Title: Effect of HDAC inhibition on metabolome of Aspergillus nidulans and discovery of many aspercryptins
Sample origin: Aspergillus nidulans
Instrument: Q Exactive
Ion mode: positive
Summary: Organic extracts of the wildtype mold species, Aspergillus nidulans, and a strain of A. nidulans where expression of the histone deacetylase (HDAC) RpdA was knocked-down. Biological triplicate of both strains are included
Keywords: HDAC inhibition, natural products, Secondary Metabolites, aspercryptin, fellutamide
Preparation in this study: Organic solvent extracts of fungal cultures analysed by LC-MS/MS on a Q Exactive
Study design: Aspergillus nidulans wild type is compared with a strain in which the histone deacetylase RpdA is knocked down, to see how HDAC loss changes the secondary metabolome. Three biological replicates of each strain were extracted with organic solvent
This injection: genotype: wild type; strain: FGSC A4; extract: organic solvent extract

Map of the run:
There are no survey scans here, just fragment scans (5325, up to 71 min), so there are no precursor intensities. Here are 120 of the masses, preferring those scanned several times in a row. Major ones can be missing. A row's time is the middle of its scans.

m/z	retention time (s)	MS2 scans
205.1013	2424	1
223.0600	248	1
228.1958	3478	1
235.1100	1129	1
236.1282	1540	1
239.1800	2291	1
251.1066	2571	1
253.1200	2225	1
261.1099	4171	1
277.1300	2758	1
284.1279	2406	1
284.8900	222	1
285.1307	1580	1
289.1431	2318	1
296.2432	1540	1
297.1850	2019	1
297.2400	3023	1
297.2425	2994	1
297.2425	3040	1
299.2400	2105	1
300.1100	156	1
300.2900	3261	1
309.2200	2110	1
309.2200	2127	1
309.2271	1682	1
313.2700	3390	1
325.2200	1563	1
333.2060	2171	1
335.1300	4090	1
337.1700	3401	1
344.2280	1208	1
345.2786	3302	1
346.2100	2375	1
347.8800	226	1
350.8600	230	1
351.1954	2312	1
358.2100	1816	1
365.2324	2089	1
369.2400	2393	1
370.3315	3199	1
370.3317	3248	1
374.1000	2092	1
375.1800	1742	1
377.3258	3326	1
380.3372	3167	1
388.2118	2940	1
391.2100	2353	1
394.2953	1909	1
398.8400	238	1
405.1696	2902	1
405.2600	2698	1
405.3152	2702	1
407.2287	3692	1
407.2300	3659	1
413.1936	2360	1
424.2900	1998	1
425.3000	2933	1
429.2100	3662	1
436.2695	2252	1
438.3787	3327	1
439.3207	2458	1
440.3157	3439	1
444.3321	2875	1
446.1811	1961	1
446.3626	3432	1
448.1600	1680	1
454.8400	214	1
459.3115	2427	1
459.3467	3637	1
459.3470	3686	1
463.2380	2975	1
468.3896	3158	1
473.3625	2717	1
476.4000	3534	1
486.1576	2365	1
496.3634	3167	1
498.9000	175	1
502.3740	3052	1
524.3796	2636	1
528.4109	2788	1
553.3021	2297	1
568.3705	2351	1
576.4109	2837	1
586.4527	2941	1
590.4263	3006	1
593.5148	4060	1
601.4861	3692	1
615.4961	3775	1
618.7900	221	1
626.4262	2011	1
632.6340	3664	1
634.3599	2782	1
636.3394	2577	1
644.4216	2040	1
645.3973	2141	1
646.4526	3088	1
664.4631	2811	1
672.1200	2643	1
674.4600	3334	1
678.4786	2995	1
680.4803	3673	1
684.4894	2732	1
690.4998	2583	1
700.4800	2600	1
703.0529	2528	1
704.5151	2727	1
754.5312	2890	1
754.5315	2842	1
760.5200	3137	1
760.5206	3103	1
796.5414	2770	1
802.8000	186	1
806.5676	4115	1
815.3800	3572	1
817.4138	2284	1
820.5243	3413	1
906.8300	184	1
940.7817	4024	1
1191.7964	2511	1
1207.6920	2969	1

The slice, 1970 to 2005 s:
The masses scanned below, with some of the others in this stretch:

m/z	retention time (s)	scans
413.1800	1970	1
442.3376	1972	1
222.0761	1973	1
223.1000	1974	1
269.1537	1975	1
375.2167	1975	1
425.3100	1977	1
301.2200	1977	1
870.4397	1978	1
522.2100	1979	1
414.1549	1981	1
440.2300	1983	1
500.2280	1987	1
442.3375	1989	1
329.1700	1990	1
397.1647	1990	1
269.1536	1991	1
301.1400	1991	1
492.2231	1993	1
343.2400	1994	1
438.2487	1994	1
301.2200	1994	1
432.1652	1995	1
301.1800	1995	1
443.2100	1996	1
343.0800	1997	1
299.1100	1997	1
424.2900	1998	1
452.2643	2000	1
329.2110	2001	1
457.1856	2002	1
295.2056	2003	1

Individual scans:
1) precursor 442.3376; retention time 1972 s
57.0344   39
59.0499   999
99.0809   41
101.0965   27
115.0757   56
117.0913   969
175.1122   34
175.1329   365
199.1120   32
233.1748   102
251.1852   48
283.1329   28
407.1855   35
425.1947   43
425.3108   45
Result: [M+NH4]+ of C21H44O8, probably PPG (7), CC(O)COC(C)COC(C)COC(C)COC(C)COC(C)COC(C)CO. Confidence 0.85. Likely class: Organooxygen compounds.
Chance of each structure for C21H44O8 [M+NH4]+:
PPG (7), CC(O)COC(C)COC(C)COC(C)COC(C)COC(C)COC(C)CO: 85%
CC(O)COCC(C)OCC(C)OCC(C)OCC(C)OCC(C)OCC(C)O: 3%
not listed: 12%
Peaks:
59.0499 = C3H7O+
99.0809 = C6H11O+
115.0757 = C6H11O2+
117.0913 = C6H13O2+
175.1329 = C9H19O3+
233.1748 = C12H25O4+
251.1852 = C12H27O5+
425.3108 = C21H45O8+ (NH3 lost)

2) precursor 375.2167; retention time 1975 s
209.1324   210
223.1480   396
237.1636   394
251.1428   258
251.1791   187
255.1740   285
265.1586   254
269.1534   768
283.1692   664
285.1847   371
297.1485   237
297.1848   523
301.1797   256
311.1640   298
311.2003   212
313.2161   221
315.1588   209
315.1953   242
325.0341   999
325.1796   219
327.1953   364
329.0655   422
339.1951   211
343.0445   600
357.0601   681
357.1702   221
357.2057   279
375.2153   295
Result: Tentative composition C22H31O5+. This ion alone may not settle the call. Confidence 0.52.
Peaks:
209.1324 = C16H17+
223.1480 = C17H19+
237.1636 = C18H21+
265.1586 = C19H21O+
269.1534 = C18H21O2+
283.1692 = C19H23O2+ (C3H8O3 lost)
285.1847 = C19H25O2+ (C3H6O3 lost)
297.1485 = C19H21O3+
297.1848 = C20H25O2+ (C2H6O3 lost)
301.1797 = C19H25O3+ (C3H6O2 lost)
311.1640 = C20H23O3+
311.2003 = C21H27O2+ (CH2O2 + H2O lost)
313.2161 = C21H29O2+ (CH2O3 lost)
315.1953 = C20H27O3+ (C2H4O2 lost)
325.1796 = C21H25O3+
327.1953 = C21H27O3+ (CH4O2 lost)
339.1951 = C22H27O3+ (2 H2O lost)
375.2153 = C22H31O5+ precursor

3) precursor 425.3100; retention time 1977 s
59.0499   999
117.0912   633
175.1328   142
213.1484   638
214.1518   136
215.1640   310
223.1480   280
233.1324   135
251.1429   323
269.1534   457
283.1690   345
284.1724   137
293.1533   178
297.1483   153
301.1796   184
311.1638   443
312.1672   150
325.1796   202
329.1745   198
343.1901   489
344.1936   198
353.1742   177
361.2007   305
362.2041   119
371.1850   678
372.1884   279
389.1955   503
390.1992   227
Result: Appears at about the same time as scan 1, and together they fit one molecule, C21H44O8, as [M+NH4]+ there and [M+H]+ here. Tentatively PPG (7), CC(O)COC(C)COC(C)COC(C)COC(C)COC(C)COC(C)CO or a related isomer (C21H44O8, [M+H]+). Some main peaks are unassigned, so the spectrum may be mixed.

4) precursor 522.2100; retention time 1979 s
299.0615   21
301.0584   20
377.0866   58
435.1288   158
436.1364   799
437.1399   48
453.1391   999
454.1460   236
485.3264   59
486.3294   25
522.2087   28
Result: Tentative composition C27H33NNaO8+. Confidence 0.53.
Peaks:
435.1288 = C22H22NNaO7+•
436.1364 = C22H23NNaO7+ (C5H10O lost)
453.1391 = C22H24NNaO8+•
522.2087 = C27H33NNaO8+ precursor

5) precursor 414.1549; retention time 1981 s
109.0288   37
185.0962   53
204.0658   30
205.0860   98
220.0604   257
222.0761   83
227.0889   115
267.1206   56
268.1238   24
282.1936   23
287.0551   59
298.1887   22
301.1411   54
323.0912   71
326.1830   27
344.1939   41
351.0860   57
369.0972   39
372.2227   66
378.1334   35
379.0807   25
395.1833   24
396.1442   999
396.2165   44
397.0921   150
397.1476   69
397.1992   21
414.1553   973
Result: Composition C22H24NO7+; not identified further. Confidence 0.93.
Peaks:
185.0962 = C13H13O+
205.0860 = C12H13O3+
220.0604 = C11H10NO4+
222.0761 = C11H12NO4+
287.0551 = C15H11O6+
323.0912 = C19H15O5+ (C3H9NO2 lost)
351.0860 = C20H15O6+
396.1442 = C22H22NO6+ (H2O lost)
414.1553 = C22H24NO7+ precursor

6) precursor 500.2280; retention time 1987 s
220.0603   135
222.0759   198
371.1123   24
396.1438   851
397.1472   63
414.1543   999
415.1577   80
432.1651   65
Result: Likely formula C27H33NO8 ([M+H]+, ion C27H34NO8+). Confidence 0.72.
Peaks:
220.0603 = C11H10NO4+
222.0759 = C11H12NO4+
396.1438 = C22H22NO6+
432.1651 = C22H26NO8+ (C5H8 lost)

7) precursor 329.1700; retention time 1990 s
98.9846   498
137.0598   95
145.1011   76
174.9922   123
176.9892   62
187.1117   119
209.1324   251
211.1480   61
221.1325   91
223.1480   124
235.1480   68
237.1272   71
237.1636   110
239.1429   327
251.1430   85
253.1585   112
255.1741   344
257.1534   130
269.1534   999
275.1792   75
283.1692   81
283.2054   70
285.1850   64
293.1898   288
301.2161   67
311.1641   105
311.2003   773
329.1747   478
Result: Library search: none. No formula scored well. Small ions: 145.1011 C11H13+.

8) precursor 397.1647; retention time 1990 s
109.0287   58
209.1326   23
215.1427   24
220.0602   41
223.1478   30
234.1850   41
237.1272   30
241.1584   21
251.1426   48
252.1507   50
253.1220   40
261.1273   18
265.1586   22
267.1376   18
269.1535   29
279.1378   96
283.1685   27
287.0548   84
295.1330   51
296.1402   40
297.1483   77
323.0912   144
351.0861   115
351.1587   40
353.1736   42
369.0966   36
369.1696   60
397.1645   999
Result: Composition C23H25O6+; not identified further. Confidence 0.95.
Peaks:
109.0287 = C6H5O2+
209.1326 = C16H17+
215.1427 = C15H19O+
223.1478 = C17H19+
237.1272 = C17H17O+
252.1507 = C18H20O+•
253.1220 = C17H17O2+
261.1273 = C19H17O+
265.1586 = C19H21O+
269.1535 = C18H21O2+
279.1378 = C19H19O2+
287.0548 = C15H11O6+
295.1330 = C19H19O3+
297.1483 = C19H21O3+
323.0912 = C19H15O5+ (C4H10O lost)
369.1696 = C22H25O5+ (CO lost)
397.1645 = C23H25O6+ precursor

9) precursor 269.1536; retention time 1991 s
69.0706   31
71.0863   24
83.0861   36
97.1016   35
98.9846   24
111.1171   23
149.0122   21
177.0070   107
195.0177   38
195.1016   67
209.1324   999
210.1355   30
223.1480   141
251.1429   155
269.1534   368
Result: Composition C18H21O2+; not identified further. Confidence 0.99.
Peaks:
209.1324 = C16H17+ (C2H4O2 lost)
223.1480 = C17H19+ (CH2O2 lost)
251.1429 = C18H19O+ (H2O lost)
269.1534 = C18H21O2+ precursor

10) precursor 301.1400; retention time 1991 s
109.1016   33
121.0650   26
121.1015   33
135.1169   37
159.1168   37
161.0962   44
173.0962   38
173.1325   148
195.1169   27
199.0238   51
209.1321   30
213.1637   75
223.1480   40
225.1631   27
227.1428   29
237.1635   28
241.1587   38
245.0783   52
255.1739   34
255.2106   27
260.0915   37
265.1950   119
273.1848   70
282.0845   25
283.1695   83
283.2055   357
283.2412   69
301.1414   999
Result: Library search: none. No formula scored well. Precursor loses C4H8 to 245.0783. Small ions: 173.1325 C13H17+, 159.1168 C12H15+, 135.1169 C10H15+, 121.1015 C9H13+, 121.0650 C8H9O+, 109.1016 C8H13+.

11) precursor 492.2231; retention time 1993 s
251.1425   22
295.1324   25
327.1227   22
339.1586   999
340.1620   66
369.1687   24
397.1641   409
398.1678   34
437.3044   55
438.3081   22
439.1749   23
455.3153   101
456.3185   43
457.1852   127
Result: Tentative composition C25H34NO9+.

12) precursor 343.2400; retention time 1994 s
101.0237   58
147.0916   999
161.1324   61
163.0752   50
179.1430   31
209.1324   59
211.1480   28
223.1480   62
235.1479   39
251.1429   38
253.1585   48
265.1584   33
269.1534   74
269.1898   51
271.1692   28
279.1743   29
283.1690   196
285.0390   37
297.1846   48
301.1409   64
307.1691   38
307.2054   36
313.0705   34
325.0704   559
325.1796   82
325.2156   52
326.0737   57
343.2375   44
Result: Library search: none. No formula scored well. Small ions: 161.1324 C12H17+, 101.0237 C4H5O3+.

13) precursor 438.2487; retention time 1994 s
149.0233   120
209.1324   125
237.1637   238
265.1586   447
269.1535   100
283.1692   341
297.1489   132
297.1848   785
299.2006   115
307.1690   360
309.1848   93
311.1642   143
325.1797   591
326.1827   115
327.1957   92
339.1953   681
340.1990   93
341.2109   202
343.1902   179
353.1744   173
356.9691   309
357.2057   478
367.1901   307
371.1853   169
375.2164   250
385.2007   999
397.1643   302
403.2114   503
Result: Likely formula C23H32O7 ([M+NH4]+, ion C23H36NO7+). Confidence 0.98.
Peaks:
149.0233 = C8H5O3+
209.1324 = C16H17+
237.1637 = C18H21+
297.1848 = C20H25O2+
299.2006 = C20H27O2+
307.1690 = C21H23O2+
309.1848 = C21H25O2+
311.1642 = C20H23O3+
325.1797 = C21H25O3+
327.1957 = C21H27O3+
339.1953 = C22H27O3+
341.2109 = C22H29O3+
343.1902 = C21H27O4+
353.1744 = C22H25O4+
357.2057 = C22H29O4+
367.1901 = C23H27O4+
371.1853 = C22H27O5+
375.2164 = C22H31O5+ (CH5NO2 lost)
385.2007 = C23H29O5+ (2 H2O + NH3 lost)
403.2114 = C23H31O6+ (H2O + NH3 lost)

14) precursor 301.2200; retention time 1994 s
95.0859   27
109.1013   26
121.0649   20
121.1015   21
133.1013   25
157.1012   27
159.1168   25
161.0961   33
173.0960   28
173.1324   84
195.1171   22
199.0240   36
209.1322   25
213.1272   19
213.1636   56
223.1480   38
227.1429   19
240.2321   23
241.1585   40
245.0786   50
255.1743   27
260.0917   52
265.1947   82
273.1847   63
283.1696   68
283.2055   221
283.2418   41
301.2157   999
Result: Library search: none. No formula scored well. Small ions: 109.1013 C8H13+, 95.0859 C7H11+.

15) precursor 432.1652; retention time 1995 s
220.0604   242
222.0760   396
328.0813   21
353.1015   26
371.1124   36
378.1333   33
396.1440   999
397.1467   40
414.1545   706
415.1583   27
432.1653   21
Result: Likely formula C22H25NO8 ([M+H]+, ion C22H26NO8+). Confidence 0.86.
Peaks:
220.0604 = C11H10NO4+
222.0760 = C11H12NO4+
396.1440 = C22H22NO6+ (2 H2O lost)
414.1545 = C22H24NO7+ (H2O lost)
432.1653 = C22H26NO8+ precursor

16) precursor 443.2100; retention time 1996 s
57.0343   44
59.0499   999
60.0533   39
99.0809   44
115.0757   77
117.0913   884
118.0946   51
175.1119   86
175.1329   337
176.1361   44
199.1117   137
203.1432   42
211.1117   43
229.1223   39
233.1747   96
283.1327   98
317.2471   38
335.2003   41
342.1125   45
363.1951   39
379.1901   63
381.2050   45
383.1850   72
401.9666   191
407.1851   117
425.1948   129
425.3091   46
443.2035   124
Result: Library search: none. No formula scored well. Small ions: 117.0913 C6H13O2+, 115.0757 C6H11O2+, 59.0499 C3H7O+.

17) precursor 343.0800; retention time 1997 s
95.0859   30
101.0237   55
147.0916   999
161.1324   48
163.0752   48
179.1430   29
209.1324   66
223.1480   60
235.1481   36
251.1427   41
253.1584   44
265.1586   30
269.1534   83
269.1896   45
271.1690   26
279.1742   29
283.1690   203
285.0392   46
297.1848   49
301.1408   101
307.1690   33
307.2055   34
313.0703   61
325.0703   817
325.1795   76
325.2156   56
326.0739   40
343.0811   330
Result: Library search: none. No formula scored well. Precursor loses H2O to 325.0703. Small ions: 147.0916 C9H11N2+, 101.0237 C4H5O3+.

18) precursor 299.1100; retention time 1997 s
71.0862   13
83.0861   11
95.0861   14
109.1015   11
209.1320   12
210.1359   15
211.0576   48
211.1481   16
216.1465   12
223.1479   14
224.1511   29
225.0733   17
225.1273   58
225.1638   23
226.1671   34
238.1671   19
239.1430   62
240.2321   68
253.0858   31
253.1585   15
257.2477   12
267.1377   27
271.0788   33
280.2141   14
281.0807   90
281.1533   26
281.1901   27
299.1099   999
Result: Reads as calcium adduct ion (CaC12H23N2O2S+). Confidence 0.53.

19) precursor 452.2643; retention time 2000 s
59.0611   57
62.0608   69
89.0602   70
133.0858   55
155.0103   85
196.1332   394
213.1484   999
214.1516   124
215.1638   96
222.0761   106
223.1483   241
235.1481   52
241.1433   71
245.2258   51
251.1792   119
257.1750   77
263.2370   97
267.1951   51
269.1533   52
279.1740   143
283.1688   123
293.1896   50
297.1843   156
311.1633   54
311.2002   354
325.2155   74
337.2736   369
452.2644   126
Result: Tentative composition C24H38NO7+. Confidence 0.79.
Peaks:
196.1332 = C11H18NO2+
213.1484 = C12H21O3+
215.1638 = C12H23O3+
222.0761 = C11H12NO4+
223.1483 = C17H19+
235.1481 = C18H19+
241.1433 = C13H21O4+
257.1750 = C14H25O4+
263.2370 = C18H31O+
337.2736 = C21H37O3+
452.2644 = C24H38NO7+ precursor

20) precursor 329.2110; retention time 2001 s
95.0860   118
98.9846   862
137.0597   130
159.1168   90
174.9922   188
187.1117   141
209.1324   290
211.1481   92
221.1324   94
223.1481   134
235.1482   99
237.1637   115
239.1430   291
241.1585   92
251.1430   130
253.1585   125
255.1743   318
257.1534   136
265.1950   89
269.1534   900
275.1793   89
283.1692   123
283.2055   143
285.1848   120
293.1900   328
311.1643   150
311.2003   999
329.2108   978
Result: Composition C21H29O3+; not identified further. Confidence 1.00.
Peaks:
95.0860 = C7H11+
137.0597 = C8H9O2+
159.1168 = C12H15+
187.1117 = C13H15O+
209.1324 = C16H17+
211.1481 = C16H19+
223.1481 = C17H19+
235.1482 = C18H19+
237.1637 = C18H21+ (C3H8O3 lost)
239.1430 = C17H19O+ (C4H10O2 lost)
241.1585 = C17H21O+ (C4H8O2 lost)
251.1430 = C18H19O+
253.1585 = C18H21O+ (C3H8O2 lost)
255.1743 = C18H23O+ (C3H6O2 lost)
257.1534 = C17H21O2+ (C4H8O lost)
265.1950 = C20H25+ (CH2O2 + H2O lost)
269.1534 = C18H21O2+ (C3H8O lost)
275.1793 = C21H23+ (3 H2O lost)
283.1692 = C19H23O2+ (C2H6O lost)
283.2055 = C20H27O+ (CH2O2 lost)
285.1848 = C19H25O2+ (C2H4O lost)
293.1900 = C21H25O+ (2 H2O lost)
311.2003 = C21H27O2+ (H2O lost)
329.2108 = C21H29O3+ precursor

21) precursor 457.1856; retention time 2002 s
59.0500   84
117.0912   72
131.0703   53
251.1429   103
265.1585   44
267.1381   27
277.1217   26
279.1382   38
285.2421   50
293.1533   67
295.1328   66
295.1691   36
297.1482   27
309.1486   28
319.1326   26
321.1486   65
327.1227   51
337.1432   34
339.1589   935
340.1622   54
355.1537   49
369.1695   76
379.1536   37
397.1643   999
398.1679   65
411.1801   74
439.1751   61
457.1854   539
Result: Composition C25H29O8+; not identified further. Confidence 0.99.
Peaks:
59.0500 = C3H7O+
117.0912 = C6H13O2+
131.0703 = C6H11O3+
251.1429 = C18H19O+
265.1585 = C19H21O+
293.1533 = C20H21O2+
295.1328 = C19H19O3+
321.1486 = C21H21O3+
327.1227 = C19H19O5+
339.1589 = C21H23O4+
355.1537 = C21H23O5+
369.1695 = C22H25O5+ (C3H4O3 lost)
397.1643 = C23H25O6+ (C2H4O2 lost)
411.1801 = C24H27O6+ (CH2O2 lost)
439.1751 = C25H27O7+ (H2O lost)
457.1854 = C25H29O8+ precursor

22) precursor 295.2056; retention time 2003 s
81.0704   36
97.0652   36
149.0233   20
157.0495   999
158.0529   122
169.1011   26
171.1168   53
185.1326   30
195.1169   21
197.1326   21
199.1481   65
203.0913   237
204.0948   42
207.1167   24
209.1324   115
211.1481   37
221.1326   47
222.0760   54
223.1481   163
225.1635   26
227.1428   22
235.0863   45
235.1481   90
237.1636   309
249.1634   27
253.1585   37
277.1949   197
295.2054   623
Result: Tentative composition C21H27O+.

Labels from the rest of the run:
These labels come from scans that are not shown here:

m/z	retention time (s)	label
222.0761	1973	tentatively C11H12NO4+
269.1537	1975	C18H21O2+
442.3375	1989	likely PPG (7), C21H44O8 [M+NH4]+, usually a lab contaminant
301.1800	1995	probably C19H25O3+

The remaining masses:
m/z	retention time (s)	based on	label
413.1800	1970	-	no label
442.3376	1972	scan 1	likely PPG (7), C21H44O8 [M+NH4]+, usually a lab contaminant
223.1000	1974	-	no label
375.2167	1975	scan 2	tentatively C22H31O5+
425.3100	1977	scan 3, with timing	probably [M+H]+ of the molecule that gives 442.3376 (likely PPG (7)), usually a lab contaminant
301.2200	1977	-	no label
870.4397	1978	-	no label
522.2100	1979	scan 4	tentatively C27H33NNaO8+
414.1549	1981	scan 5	C22H24NO7+
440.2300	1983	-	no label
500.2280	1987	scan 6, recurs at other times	probably C27H33NO8 [M+H]+ (perhaps background, or a peak's tail)
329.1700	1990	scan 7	no label
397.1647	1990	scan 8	C23H25O6+
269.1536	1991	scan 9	C18H21O2+
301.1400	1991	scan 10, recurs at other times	no label (perhaps background, or a peak's tail)
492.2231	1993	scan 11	tentatively C25H34NO9+
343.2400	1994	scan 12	no label
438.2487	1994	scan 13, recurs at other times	probably C23H32O7 [M+NH4]+ (perhaps background, or a peak's tail)
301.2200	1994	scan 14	no label
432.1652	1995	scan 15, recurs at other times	probably C22H25NO8 [M+H]+ (perhaps background, or a peak's tail)
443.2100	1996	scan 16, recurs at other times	no label (perhaps background, or a peak's tail)
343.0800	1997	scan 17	no label
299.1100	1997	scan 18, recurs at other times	probably a calcium adduct ion (perhaps background, or a peak's tail)
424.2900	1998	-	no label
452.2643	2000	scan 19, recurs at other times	tentatively C24H38NO7+ (perhaps background, or a peak's tail)
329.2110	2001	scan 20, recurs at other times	C21H29O3+ (perhaps background, or a peak's tail)
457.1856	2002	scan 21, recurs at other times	C25H29O8+ (perhaps background, or a peak's tail)
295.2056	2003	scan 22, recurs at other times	tentatively C21H27O+ (perhaps background, or a peak's tail)

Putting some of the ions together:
- At 1972 s, 2 masses probably come from one molecule, likely PPG (7) (C21H44O8), usually a lab contaminant: 442.3376 [M+NH4]+ and 425.3100 [M+H]+.